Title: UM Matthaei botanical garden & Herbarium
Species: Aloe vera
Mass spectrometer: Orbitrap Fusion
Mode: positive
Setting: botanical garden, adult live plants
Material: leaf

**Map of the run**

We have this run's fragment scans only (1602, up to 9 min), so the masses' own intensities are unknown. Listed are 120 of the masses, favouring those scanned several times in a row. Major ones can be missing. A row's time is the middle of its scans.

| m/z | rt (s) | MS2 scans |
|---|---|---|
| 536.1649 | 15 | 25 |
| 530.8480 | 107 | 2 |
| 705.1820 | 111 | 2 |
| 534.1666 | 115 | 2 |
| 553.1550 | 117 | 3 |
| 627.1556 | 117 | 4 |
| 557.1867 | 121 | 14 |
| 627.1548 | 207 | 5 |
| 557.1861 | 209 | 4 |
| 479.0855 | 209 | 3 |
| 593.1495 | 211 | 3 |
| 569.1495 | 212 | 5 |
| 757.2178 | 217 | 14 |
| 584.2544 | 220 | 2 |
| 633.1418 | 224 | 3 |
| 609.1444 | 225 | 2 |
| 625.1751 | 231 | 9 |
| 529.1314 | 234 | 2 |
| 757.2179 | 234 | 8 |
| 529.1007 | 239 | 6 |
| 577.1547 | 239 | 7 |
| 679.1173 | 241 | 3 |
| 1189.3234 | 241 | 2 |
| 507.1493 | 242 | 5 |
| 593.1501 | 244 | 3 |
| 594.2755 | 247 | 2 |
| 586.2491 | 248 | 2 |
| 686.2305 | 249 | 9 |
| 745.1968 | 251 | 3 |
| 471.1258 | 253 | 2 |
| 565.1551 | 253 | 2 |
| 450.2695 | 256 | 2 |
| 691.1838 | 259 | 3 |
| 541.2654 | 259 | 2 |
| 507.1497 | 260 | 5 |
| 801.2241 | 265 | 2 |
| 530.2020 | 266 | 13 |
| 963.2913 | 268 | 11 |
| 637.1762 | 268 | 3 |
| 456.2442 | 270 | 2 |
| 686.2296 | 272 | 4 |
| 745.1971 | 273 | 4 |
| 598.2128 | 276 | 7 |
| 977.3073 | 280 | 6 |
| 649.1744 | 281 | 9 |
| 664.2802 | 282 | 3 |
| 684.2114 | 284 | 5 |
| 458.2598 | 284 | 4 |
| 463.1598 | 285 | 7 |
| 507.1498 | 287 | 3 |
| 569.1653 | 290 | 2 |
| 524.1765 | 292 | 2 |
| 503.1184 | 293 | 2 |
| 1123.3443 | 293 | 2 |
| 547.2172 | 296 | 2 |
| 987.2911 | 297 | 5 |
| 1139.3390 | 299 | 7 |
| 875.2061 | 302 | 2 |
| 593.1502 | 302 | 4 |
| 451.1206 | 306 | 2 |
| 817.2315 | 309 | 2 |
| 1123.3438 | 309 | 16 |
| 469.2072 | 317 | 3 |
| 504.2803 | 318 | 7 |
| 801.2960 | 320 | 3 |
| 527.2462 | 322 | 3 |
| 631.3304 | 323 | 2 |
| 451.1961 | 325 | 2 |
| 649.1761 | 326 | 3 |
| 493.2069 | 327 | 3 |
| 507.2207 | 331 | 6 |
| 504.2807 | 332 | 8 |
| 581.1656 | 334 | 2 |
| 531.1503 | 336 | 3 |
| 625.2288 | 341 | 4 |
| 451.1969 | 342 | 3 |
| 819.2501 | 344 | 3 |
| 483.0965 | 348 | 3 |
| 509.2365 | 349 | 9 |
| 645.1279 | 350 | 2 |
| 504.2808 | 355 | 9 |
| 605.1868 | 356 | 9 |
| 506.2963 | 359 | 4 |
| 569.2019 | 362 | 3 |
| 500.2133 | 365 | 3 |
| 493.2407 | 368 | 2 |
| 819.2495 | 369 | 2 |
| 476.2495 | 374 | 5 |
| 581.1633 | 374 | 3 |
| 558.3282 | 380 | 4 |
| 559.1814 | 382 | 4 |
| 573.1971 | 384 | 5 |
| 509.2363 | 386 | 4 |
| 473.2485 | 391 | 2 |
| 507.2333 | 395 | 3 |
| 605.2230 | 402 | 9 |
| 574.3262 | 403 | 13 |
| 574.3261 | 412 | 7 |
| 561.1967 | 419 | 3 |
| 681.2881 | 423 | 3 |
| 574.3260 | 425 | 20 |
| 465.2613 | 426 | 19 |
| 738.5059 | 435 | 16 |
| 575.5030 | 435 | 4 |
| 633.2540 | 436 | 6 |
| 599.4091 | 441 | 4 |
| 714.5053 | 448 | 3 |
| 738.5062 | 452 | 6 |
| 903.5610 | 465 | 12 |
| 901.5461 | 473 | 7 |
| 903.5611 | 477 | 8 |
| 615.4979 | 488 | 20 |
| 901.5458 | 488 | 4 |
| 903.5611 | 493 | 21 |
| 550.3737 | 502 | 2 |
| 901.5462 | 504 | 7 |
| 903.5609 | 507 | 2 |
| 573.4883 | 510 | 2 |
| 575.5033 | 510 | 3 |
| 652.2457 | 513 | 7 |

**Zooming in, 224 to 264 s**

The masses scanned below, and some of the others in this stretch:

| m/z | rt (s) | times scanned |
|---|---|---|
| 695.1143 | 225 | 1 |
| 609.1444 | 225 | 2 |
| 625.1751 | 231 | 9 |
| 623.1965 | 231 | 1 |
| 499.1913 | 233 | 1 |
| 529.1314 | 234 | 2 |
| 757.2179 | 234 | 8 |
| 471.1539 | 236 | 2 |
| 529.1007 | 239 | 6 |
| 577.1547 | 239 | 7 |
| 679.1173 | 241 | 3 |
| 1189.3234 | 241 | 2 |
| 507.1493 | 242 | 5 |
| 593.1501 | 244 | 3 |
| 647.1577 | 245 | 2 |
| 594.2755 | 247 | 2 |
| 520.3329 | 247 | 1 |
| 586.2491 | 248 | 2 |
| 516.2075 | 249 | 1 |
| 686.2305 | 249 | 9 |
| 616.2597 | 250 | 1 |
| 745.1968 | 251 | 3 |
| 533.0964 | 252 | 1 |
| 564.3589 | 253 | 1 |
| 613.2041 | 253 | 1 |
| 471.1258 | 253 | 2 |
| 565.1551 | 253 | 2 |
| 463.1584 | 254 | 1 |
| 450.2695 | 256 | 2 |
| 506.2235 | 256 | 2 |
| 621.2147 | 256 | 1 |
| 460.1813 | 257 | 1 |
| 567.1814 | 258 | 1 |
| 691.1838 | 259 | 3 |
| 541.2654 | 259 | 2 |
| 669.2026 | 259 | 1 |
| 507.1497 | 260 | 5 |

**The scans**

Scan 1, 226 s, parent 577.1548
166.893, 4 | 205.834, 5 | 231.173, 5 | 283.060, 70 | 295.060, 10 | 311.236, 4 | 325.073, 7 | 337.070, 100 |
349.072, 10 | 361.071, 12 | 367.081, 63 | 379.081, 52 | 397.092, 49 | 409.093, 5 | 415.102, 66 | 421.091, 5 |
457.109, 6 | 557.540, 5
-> Composition C27H29O14+; not identified further. Likely class: Flavonoids.
Assigned peaks:
283.060 C16H11O5+
295.060 C17H11O5+
325.073 C18H13O6+
337.070 C19H13O6+
349.072 C20H13O6+
367.081 C20H15O7+
379.081 C21H15O7+
397.092 C21H17O8+
409.093 C22H17O8+
415.102 C21H19O9+

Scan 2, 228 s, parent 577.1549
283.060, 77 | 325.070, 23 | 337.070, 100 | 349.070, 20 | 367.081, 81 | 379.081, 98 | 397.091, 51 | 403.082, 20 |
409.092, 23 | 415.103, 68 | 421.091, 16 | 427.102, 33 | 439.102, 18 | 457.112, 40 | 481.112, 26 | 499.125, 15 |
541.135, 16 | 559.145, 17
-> Tentatively Saponarin, O=c1cc(-c2ccc(O)cc2)oc2cc(OC3OC(CO)C(O)C(O)C3O)c(C3OC(CO)C(O)C(O)C3O)c(O)c12 or a related isomer (C27H30O15, [M+H-H2O]+). Likely class: Flavonoids.
Assigned peaks:
283.060 C16H11O5+
325.070 C18H13O6+
337.070 C19H13O6+
349.070 C20H13O6+
367.081 C20H15O7+
379.081 C21H15O7+
397.091 C21H17O8+
409.092 C22H17O8+
415.103 C21H19O9+
427.102 C22H19O9+
439.102 C23H19O9+
457.112 C23H21O10+
481.112 C25H21O10+
499.125 C25H23O11+
541.135 C27H25O12+
559.145 C27H27O13+

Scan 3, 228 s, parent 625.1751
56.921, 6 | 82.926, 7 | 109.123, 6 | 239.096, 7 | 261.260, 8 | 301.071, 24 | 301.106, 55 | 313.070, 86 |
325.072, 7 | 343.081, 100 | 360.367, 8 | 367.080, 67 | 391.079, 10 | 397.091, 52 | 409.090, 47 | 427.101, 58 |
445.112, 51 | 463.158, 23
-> Composition C28H33O16+; not identified further. Likely class: Flavonoids.
Assigned peaks:
301.071 C16H13O6+
301.106 C17H17O5+
313.070 C17H13O6+
325.072 C18H13O6+
343.081 C18H15O7+
367.080 C20H15O7+
397.091 C21H17O8+
427.101 C22H19O9+
445.112 C22H21O10+
463.158 C23H27O10+

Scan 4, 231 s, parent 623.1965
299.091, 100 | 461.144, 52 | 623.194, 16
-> Likely formula C29H34O15 ([M+H]+, ion C29H35O15+).
Chance of each structure for C29H34O15 [M+H]+:
COc1ccc(-c2cc(=O)c3ccc(OC4OC(CO)C(OC5OC(CO)C(O)C(O)C5O)C(O)C4O)cc3o2)cc1OC (0.40)
something else (0.60)
Assigned peaks:
299.091 C17H15O5+
461.144 C23H25O10+
623.194 precursor

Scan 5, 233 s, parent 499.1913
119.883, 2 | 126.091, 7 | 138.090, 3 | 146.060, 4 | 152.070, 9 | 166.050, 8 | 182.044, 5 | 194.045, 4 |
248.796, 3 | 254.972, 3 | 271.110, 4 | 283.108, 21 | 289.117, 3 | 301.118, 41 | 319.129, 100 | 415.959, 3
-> Likely formula C22H30N2O11 ([M+H]+, ion C22H31N2O11+).
Assigned peaks:
126.091 C7H12NO+
146.060 C9H8NO+
152.070 C8H10NO2+
166.050 C8H8NO3+
182.044 C8H8NO4+
194.045 C9H8NO4+
301.118 C16H17N2O4+
319.129 C16H19N2O5+

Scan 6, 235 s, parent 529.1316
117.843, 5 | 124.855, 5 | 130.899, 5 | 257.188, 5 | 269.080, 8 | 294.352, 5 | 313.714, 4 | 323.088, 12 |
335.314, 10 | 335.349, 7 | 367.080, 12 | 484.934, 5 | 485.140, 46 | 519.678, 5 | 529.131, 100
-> Composition C24H26NaO12+; not identified further. This scan alone may not settle the call.

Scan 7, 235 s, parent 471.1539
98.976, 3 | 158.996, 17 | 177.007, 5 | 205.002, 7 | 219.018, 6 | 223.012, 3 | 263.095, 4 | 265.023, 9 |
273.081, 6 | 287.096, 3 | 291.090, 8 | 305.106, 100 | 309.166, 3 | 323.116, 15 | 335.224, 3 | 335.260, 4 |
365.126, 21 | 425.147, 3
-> Probably not a sample metabolite as such: iron adduct ion, FeC18H31N4O7+.

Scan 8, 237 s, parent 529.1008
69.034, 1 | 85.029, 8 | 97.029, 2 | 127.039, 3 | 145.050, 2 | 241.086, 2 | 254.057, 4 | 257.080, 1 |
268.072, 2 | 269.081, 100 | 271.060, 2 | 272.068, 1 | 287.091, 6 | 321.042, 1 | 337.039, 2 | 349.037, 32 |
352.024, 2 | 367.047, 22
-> Likely formula C22H24O13S ([M+H]+, ion C22H25O13S+).
Assigned peaks:
85.029 C4H5O2+
269.081 C16H13O4+
287.091 C16H15O5+
349.037 C16H13O7S+
367.047 C16H15O8S+

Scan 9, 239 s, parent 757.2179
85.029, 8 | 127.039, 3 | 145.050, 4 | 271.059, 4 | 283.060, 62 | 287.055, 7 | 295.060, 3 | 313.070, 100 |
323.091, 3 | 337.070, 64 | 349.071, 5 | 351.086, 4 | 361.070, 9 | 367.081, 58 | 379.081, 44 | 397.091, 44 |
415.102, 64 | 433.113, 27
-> Composition C33H41O20+; not identified further. Likely class: Flavonoids.
Assigned peaks:
85.029 C4H5O2+
145.050 C6H9O4+
283.060 C16H11O5+
287.055 C15H11O6+
313.070 C17H13O6+
337.070 C19H13O6+
349.071 C20H13O6+
351.086 C20H15O6+
361.070 C21H13O6+
367.081 C20H15O7+
379.081 C21H15O7+
397.091 C21H17O8+
415.102 C21H19O9+
433.113 C21H21O10+

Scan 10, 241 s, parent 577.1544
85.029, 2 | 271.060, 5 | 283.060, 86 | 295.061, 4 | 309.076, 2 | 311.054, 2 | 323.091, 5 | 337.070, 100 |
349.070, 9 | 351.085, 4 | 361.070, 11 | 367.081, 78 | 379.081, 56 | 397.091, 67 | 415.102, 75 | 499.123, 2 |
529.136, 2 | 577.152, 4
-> Composition C27H29O14+; not identified further. Likely class: Flavonoids.
Assigned peaks:
271.060 C15H11O5+
283.060 C16H11O5+
323.091 C19H15O5+
337.070 C19H13O6+
349.070 C20H13O6+
367.081 C20H15O7+
379.081 C21H15O7+
397.091 C21H17O8+
415.102 C21H19O9+
577.152 precursor

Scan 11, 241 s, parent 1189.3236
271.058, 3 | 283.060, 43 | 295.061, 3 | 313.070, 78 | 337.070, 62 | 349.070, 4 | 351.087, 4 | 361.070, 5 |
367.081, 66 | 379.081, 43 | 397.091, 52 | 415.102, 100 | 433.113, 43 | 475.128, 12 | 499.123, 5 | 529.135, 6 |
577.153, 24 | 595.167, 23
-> This mass peaks at the same time as that of scan 2, and the two masses fit one molecule, C27H30O15, as [M+H-H2O]+ there and [2M+H]+ here. That would make the ion C54H61O30+.
Assigned peaks:
283.060 C16H11O5+
313.070 C17H13O6+
337.070 C19H13O6+
349.070 C20H13O6+
351.087 C20H15O6+
361.070 C21H13O6+
367.081 C20H15O7+
379.081 C21H15O7+
397.091 C21H17O8+
415.102 C21H19O9+
433.113 C21H21O10+
475.128 C16H27O16+
499.123 C25H23O11+

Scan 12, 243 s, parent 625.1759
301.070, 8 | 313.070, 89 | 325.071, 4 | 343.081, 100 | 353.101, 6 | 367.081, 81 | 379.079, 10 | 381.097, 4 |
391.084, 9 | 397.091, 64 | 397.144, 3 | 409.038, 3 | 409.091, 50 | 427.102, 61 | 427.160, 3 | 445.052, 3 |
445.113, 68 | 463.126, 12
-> Composition C28H33O16+; not identified further. Likely class: Flavonoids.
Assigned peaks:
301.070 C16H13O6+
313.070 C17H13O6+
325.071 C18H13O6+
343.081 C18H15O7+
353.101 C20H17O6+
367.081 C20H15O7+
381.097 C21H17O7+
397.091 C21H17O8+
427.102 C22H19O9+
445.113 C22H21O10+

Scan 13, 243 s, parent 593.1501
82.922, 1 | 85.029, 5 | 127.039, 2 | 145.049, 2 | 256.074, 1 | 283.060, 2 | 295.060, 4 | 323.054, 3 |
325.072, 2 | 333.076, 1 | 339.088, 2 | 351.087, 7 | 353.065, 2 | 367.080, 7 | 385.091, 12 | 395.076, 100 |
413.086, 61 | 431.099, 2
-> Likely formula C27H28O15 ([M+H]+, ion C27H29O15+).
Assigned peaks:
85.029 C4H5O2+
351.087 C20H15O6+
367.080 C20H15O7+
385.091 C20H17O8+
395.076 C21H15O8+
413.086 C21H17O9+

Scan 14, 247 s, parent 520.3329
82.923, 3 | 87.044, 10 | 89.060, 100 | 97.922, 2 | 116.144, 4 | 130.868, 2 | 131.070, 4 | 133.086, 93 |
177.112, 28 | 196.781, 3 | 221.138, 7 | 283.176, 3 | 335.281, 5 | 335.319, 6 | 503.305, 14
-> [M+NH4]+ of undecaethylene glycol (C22H46O12); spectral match. OCCOCCOCCOCCOCCOCCOCCOCCOCCOCCOCCO.
Assigned peaks:
87.044 C4H7O2+
89.060 C4H9O2+ (*CCOCCO)
131.070 C6H11O3+
133.086 C6H13O3+ (*CCOCCOCCO)
177.112 C8H17O4+ (*CCOCCOCCOCCO)
221.138 C10H21O5+ (*CCOCCOCCOCCOCCO)
503.305 C22H47O12+

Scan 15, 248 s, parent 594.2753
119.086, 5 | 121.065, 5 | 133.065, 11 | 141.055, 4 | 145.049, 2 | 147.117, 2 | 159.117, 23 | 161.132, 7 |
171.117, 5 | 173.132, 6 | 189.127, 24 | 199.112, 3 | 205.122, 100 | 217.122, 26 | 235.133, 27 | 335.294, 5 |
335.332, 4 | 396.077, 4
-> Likely formula C26H40O14 ([M+NH4]+, ion C26H44NO14+).
Assigned peaks:
119.086 C9H11+
121.065 C8H9O+
133.065 C9H9O+
141.055 C7H9O3+
159.117 C12H15+
161.132 C12H17+
171.117 C13H15+
173.132 C13H17+
189.127 C13H17O+
205.122 C13H17O2+
217.122 C14H17O2+
235.133 C14H19O3+
335.294 C22H39O2+
396.077 C13H18NO13+

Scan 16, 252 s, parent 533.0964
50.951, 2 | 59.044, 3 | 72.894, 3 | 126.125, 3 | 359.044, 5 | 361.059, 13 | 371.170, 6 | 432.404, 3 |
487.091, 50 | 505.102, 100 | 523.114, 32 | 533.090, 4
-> Mass differences fit CO to 505.102, CH2O2 to 487.091.

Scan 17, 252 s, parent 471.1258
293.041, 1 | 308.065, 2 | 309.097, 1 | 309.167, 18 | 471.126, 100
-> Best ion formula, uncertain: C19H28KO11+. Another ion of the same compound would help confirm this.

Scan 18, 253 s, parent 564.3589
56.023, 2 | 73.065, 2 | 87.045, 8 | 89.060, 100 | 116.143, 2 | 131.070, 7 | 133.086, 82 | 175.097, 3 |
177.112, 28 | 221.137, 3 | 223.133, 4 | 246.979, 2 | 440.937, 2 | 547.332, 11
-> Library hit: dodecaethylene glycol; C24H50O13; [M+NH4]+; OCCOCCOCCOCCOCCOCCOCCOCCOCCOCCOCCOCCO. No standard was run, so an isomer is possible.
Assigned peaks:
73.065 C4H9O+
87.045 C4H7O2+
89.060 C4H9O2+ (*CCOCCO)
131.070 C6H11O3+
133.086 C6H13O3+ (*CCOCCOCCO)
175.097 C8H15O4+
177.112 C8H17O4+ (*CCOCCOCCOCCO)
547.332 C24H51O13+

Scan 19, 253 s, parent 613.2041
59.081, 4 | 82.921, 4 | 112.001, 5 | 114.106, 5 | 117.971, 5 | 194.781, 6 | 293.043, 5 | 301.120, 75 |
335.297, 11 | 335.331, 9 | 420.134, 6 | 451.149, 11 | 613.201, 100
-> Best ion formula, uncertain: C28H35O15+. The selected precursor is its M+2 isotope peak.

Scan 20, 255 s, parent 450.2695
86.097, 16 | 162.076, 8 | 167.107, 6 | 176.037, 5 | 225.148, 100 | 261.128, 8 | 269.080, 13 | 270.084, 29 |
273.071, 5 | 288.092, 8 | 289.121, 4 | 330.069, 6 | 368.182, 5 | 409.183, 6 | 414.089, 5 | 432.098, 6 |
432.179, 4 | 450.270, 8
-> Likely formula C21H36O9 ([M+NH4]+, ion C21H40NO9+). This scan alone may not settle the call.
Assigned peaks:
162.076 C6H12NO4+
167.107 C10H15O2+
225.148 C13H21O3+
450.270 precursor

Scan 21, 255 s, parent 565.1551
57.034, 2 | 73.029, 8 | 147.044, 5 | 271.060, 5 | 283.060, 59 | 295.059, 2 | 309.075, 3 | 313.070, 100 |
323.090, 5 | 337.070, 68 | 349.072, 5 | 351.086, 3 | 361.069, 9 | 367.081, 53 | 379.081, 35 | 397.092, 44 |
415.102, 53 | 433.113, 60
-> Likely formula C26H28O14 ([M+H]+, ion C26H29O14+).
Chance of each structure for C26H28O14 [M+H]+:
O=c1cc(-c2ccc(O)cc2)oc2c(C3OC(CO)C(O)C(O)C3OC3OCC(O)C(O)C3O)c(O)cc(O)c12 (0.34)
Isovitexin 2''-O-arabinoside, O=c1cc(-c2ccc(O)cc2)oc2cc(O)c(C3OC(CO)C(O)C(O)C3OC3OCC(O)C(O)C3O)c(O)c12 (0.13)
something else (0.53)
Assigned peaks:
73.029 C3H5O2+
147.044 C9H7O2+
271.060 C15H11O5+
283.060 C16H11O5+
313.070 C17H13O6+
323.090 C19H15O5+
337.070 C19H13O6+
367.081 C20H15O7+
397.092 C21H17O8+
415.102 C21H19O9+
433.113 C21H21O10+

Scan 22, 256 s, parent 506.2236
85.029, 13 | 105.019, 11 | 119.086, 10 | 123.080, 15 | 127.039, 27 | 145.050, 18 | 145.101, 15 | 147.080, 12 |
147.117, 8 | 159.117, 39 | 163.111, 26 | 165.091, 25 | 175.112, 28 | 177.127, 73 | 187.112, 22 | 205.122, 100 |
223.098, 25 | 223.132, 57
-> Likely formula C22H32O12 ([M+NH4]+, ion C22H36NO12+).
Assigned peaks:
85.029 C4H5O2+
105.019 C3H5O4+
119.086 C9H11+
123.080 C8H11O+
127.039 C6H7O3+
145.050 C6H9O4+
145.101 C11H13+
147.080 C10H11O+
147.117 C11H15+
159.117 C12H15+
163.111 C11H15O+
165.091 C10H13O2+
175.112 C12H15O+
177.127 C12H17O+
187.112 C13H15O+
205.122 C13H17O2+
223.132 C13H19O3+

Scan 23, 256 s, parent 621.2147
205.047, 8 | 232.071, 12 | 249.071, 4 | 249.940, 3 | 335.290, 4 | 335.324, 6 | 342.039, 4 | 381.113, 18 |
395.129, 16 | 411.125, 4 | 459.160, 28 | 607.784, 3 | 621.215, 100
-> Best ion formula, uncertain: C28H38NaO14+. This scan alone may not settle the call.

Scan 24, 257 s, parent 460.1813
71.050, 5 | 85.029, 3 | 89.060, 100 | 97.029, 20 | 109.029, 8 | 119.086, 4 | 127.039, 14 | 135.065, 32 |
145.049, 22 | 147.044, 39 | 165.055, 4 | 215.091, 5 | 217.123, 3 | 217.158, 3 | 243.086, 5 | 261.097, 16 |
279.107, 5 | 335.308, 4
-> Likely formula C20H26O11 ([M+NH4]+, ion C20H30NO11+).
Assigned peaks:
71.050 C4H7O+
89.060 C4H9O2+
97.029 C5H5O2+
109.029 C6H5O2+
127.039 C6H7O3+
135.065 C5H11O4+
145.049 C6H9O4+
147.044 C9H7O2+
165.055 C9H9O3+
215.091 C10H15O5+
243.086 C11H15O6+
261.097 C11H17O7+
279.107 C11H19O8+

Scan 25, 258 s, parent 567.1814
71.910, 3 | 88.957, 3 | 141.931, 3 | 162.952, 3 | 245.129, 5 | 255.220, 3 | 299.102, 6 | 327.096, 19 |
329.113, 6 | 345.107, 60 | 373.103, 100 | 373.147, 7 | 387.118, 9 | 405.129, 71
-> Mass differences fit C6H10O5 to 405.129. Tentative formulas, best first: C25H31N2O13+, score 0.58. Assuming C25H31N2O13+: assigned product ions: 405.129 C19H21N2O8+, 387.118 C19H19N2O7+, 373.103 C18H17N2O7+, 345.107 C17H17N2O6+, 329.113 C17H17N2O5+, 327.096 C17H15N2O5+, 299.102 C16H15N2O4+, 245.129 C14H17N2O2+.

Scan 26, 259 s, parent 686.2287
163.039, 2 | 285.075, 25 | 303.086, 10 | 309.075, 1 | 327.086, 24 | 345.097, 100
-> Likely formula C30H36O17 ([M+NH4]+, ion C30H40NO17+).
Assigned peaks:
285.075 C16H13O5+
303.086 C16H15O6+
327.086 C18H15O6+
345.097 C18H17O7+

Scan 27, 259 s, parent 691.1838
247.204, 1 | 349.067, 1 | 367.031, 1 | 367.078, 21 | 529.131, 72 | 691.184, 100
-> Composition C30H36NaO17+; not identified further.
Assigned peaks:
367.078 C18H16NaO7+
529.131 C24H26NaO12+
691.184 precursor

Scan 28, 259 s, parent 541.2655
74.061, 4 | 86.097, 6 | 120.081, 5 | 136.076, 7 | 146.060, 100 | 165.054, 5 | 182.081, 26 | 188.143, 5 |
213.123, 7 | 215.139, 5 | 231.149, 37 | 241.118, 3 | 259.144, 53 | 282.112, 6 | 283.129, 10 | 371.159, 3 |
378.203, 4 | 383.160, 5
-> Best ion formula, uncertain: C27H41O11+. This scan alone may not settle the call. Much of the strong signal is not assigned to this ion.

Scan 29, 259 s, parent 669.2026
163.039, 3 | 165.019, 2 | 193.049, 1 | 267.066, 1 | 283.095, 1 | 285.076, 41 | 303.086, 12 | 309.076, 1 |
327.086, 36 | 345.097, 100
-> Best ion formula, uncertain: C30H37O17+.
Assigned peaks:
285.076 C16H13O5+
303.086 C16H15O6+
327.086 C18H15O6+
345.097 C18H17O7+

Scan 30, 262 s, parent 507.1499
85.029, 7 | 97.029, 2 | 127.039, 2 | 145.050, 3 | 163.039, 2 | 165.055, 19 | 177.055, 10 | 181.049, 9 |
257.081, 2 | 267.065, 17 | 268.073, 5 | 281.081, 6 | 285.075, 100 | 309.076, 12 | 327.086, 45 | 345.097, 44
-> Likely formula C24H26O12 ([M+H]+, ion C24H27O12+).
Chance of each structure for C24H26O12 [M+H]+:
dihydroisocoumarin glucoside, CC(=O)c1c(CC2Cc3cc(O)cc(O)c3C(=O)O2)cc(O)cc1OC1OC(CO)C(O)C(O)C1O (0.08)
CC(=O)c1c(O)cc(O)cc1CC1Cc2cc(OC3OC(CO)C(O)C(O)C3O)cc(O)c2C(=O)O1 (0.08)
something else (0.84)
Assigned peaks:
85.029 C4H5O2+
165.055 C9H9O3+
177.055 C10H9O3+
181.049 C9H9O4+
267.065 C16H11O4+
281.081 C17H13O4+
285.075 C16H13O5+
309.076 C18H13O5+
327.086 C18H15O6+
345.097 C18H17O7+

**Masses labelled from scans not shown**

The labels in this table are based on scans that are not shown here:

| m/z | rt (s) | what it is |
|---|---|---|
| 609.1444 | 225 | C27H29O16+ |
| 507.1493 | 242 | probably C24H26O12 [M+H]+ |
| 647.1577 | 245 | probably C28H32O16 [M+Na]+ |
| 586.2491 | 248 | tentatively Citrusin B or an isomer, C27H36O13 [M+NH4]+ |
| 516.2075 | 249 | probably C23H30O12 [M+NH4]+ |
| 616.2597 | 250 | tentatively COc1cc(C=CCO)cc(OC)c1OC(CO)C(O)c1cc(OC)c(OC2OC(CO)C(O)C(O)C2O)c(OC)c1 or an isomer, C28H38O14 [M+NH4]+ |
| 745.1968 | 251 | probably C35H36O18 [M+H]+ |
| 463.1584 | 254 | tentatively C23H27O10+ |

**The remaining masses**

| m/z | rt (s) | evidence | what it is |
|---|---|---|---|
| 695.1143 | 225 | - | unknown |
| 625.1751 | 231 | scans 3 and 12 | C28H33O16+ |
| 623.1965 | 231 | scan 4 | probably C29H34O15 [M+H]+ |
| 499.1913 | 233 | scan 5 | probably C22H30N2O11 [M+H]+ |
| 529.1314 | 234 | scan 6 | probably C24H26NaO12+ |
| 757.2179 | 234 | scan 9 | C33H41O20+ |
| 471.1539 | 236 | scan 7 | probably an iron adduct ion |
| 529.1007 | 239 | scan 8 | probably C22H24O13S [M+H]+ |
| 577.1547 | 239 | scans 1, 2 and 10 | tentatively Saponarin or an isomer, C27H30O15 [M+H-H2O]+ |
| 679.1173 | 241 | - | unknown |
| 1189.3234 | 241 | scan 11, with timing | probably [2M+H]+ of the molecule that gives 577.1547 (tentatively Saponarin or an isomer) |
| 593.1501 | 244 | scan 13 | probably C27H28O15 [M+H]+ |
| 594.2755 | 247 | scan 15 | probably C26H40O14 [M+NH4]+ |
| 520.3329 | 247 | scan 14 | putatively undecaethylene glycol, C22H46O12 [M+NH4]+, usually a lab contaminant |
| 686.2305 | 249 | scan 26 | probably C30H36O17 [M+NH4]+ |
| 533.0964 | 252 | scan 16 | unknown |
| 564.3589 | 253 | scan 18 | putatively dodecaethylene glycol, C24H50O13 [M+NH4]+, usually a lab contaminant |
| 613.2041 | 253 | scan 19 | perhaps an isotope peak of C28H35O15+ |
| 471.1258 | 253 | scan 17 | tentatively C19H28KO11+ |
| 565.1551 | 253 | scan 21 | probably C26H28O14 [M+H]+ |
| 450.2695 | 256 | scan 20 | probably C21H36O9 [M+NH4]+ |
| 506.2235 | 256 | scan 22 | probably C22H32O12 [M+NH4]+ |
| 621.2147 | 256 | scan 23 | tentatively C28H38NaO14+ |
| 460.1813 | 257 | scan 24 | probably C20H26O11 [M+NH4]+ |
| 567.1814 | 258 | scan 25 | unknown |
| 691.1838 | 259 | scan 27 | C30H36NaO17+ |
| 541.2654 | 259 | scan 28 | tentatively C27H41O11+ (the spectrum may be mixed) |
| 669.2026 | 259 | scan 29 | tentatively C30H37O17+ |
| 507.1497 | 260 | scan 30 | probably C24H26O12 [M+H]+ |

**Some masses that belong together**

- At 239 s, 2 masses probably come from one molecule, tentatively Saponarin or an isomer (C27H30O15): 577.1547 [M+H-H2O]+ and 1189.3234 [2M+H]+.